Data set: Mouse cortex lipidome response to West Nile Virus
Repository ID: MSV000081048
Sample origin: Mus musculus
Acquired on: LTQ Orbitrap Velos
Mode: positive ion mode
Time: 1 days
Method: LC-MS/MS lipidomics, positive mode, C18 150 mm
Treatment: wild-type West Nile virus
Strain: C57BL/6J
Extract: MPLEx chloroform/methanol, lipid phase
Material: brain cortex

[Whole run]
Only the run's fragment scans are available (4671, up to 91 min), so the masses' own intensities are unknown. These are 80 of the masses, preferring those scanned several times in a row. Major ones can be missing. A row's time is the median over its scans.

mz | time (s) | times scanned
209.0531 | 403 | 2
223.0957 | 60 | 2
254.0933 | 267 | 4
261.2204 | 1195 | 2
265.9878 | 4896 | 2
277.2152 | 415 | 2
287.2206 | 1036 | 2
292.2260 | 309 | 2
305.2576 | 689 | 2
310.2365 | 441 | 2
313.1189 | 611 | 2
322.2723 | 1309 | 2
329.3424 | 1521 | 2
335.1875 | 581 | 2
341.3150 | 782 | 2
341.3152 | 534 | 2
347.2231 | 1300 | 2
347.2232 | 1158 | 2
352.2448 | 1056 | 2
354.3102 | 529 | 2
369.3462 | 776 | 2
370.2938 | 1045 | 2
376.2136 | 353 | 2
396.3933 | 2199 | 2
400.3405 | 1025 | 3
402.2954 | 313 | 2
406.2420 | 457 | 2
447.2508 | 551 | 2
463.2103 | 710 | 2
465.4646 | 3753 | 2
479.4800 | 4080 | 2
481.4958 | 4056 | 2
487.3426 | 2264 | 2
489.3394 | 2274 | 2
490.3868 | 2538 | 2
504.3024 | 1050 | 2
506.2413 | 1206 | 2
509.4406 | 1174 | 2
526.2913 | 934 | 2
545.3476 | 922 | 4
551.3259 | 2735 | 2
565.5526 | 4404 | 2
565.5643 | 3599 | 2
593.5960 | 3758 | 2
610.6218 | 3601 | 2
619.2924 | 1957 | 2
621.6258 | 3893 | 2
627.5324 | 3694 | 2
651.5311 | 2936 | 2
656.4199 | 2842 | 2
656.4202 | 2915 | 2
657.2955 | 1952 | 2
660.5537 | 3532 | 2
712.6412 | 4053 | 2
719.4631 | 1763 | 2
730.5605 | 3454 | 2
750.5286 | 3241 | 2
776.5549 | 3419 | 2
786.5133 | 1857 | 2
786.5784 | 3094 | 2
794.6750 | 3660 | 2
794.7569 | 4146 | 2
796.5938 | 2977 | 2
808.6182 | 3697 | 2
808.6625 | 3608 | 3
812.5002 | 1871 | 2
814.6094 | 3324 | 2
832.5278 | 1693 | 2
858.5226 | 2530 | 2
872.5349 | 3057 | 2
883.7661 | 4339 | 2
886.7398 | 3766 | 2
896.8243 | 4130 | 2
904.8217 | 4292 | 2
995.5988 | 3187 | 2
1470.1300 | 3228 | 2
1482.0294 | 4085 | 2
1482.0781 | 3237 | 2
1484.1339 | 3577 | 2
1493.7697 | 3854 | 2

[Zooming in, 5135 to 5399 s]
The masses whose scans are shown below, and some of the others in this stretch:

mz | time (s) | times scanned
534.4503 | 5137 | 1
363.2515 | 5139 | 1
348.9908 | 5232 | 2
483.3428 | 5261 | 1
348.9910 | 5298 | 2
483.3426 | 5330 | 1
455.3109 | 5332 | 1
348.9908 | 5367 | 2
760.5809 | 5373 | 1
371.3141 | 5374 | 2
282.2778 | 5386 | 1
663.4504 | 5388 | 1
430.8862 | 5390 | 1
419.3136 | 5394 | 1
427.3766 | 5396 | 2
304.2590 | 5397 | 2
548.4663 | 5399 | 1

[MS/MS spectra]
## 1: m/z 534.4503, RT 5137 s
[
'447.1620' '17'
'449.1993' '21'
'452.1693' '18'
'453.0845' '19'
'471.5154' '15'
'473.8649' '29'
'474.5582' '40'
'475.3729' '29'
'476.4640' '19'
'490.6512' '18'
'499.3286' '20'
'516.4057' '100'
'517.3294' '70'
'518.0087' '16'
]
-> Best ion formula, uncertain: C33H60NO4+. A better scan would help confirm this. Some main peaks are unassigned, so the spectrum may be mixed.

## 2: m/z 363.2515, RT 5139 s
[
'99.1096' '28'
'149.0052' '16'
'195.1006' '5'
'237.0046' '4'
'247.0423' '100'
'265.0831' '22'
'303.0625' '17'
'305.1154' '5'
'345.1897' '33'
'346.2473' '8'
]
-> Best ion formula, uncertain: C22H35O4+. A better scan would help confirm this. Some main peaks are unassigned, so the spectrum may be mixed.

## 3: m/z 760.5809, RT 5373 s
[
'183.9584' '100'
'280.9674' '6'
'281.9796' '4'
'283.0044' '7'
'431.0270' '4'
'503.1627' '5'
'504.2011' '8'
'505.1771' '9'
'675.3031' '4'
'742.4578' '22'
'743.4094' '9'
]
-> Composition C42H83NO8P+; not identified further. A better scan would help confirm this. Some main peaks are unassigned, so the spectrum may be mixed.

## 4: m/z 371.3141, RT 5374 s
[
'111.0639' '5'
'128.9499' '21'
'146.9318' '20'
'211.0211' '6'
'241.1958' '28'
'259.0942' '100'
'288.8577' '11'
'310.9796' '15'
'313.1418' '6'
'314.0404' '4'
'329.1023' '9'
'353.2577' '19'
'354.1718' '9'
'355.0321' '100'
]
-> Composition C22H43O4+; not identified further. A better scan would help confirm this. Some main peaks are unassigned, so the spectrum may be mixed.

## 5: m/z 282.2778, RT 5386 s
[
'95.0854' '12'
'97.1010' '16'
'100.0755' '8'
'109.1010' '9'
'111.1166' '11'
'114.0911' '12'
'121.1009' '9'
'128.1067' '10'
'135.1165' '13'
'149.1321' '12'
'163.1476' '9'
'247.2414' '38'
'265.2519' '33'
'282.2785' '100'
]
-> A weak lead: FA 18:1 amide, C18H35NO, [M+H]+. Estimated probability 0.53.
Peak assignments: 282.2785: precursor; 265.2519: C18H33O+; 247.2414: C18H31+; 149.1321: C11H17+; 135.1165: C10H15+; 128.1067: C7H14NO+; 121.1009: C9H13+; 114.0911: C6H12NO+; 111.1166: C8H15+; 109.1010: C8H13+; 100.0755: C5H10NO+; 97.1010: C7H13+; 95.0854: C7H11+

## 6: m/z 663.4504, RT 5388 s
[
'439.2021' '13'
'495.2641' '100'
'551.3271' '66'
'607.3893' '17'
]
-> Likely Tris(2,4-di-tert-butylphenyl)phosphate, CC(C)(C)c1ccc(OP(=O)(Oc2ccc(C(C)(C)C)cc2C(C)(C)C)Oc2ccc(C(C)(C)C)cc2C(C)(C)C)c(C(C)(C)C)c1 (C42H63O4P, [M+H]+). Estimated probability 0.80. Likely class: Organic phosphoric acids and derivatives.
Peak assignments: 607.3893: C38H56O4P+; 551.3271: C34H48O4P+; 495.2641: C30H40O4P+; 439.2021: C26H32O4P+
Chance of each structure for C42H63O4P [M+H]+: Tris(2,4-di-tert-butylphenyl)phosphate, CC(C)(C)c1ccc(OP(=O)(Oc2ccc(C(C)(C)C)cc2C(C)(C)C)Oc2ccc(C(C)(C)C)cc2C(C)(C)C)c(C(C)(C)C)c1: 80%; tris(3,5-ditert-butylphenyl) phosphate, CC(C)(C)c1cc(OP(=O)(Oc2cc(C(C)(C)C)cc(C(C)(C)C)c2)Oc2cc(C(C)(C)C)cc(C(C)(C)C)c2)cc(C(C)(C)C)c1: 4%; not listed: 16%

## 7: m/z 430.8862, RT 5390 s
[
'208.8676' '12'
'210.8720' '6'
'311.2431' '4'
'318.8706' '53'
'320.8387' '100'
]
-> Likely inorganic or metal-containing ion. A better scan would help confirm this. Estimated probability 0.78.

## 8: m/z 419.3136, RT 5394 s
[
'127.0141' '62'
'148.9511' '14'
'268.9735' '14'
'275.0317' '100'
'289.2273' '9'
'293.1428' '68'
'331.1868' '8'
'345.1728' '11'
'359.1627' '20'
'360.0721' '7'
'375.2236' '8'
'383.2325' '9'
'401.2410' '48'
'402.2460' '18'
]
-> Best ion formula, uncertain: C26H43O4+. A better scan would help confirm this. Some main peaks are unassigned, so the spectrum may be mixed.

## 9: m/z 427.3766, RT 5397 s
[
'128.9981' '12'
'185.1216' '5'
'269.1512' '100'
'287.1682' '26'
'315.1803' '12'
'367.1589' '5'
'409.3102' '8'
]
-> Composition C26H51O4+; not identified further. A better scan would help confirm this. Some main peaks are unassigned, so the spectrum may be mixed.

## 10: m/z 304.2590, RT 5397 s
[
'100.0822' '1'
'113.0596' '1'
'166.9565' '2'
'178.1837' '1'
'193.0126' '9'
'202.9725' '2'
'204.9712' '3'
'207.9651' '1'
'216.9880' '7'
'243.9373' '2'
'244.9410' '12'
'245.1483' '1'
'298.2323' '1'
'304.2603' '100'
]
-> Composition C18H35NNaO+; not identified further. This ion alone may not settle the call.

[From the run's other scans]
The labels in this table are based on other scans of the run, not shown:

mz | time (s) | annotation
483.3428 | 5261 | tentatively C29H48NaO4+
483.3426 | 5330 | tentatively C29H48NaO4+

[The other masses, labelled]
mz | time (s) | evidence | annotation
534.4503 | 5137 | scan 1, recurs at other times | tentatively C33H60NO4+ (the spectrum may be mixed) (perhaps background, or a peak's tail)
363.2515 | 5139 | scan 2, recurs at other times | tentatively C22H35O4+ (the spectrum may be mixed) (perhaps background, or a peak's tail)
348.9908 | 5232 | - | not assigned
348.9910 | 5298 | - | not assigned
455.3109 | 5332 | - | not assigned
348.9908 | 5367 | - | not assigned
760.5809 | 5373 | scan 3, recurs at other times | probably C42H83NO8P+ (the spectrum may be mixed) (perhaps background, or a peak's tail)
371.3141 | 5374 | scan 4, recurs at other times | probably C22H43O4+ (the spectrum may be mixed) (perhaps background, or a peak's tail)
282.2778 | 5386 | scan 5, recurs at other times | tentatively FA 18:1 amide, C18H35NO [M+H]+, usually a lab contaminant (perhaps background, or a peak's tail)
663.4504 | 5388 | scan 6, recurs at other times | likely Tris(2,4-di-tert-butylphenyl)phosphate, C42H63O4P [M+H]+, usually a lab contaminant (perhaps background, or a peak's tail)
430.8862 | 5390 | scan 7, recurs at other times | probably an inorganic or metal-containing ion (perhaps background, or a peak's tail)
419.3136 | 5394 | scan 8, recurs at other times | tentatively C26H43O4+ (the spectrum may be mixed) (perhaps background, or a peak's tail)
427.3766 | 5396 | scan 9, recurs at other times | probably C26H51O4+ (the spectrum may be mixed) (perhaps background, or a peak's tail)
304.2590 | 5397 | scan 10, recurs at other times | probably C18H35NNaO+ (perhaps background, or a peak's tail)
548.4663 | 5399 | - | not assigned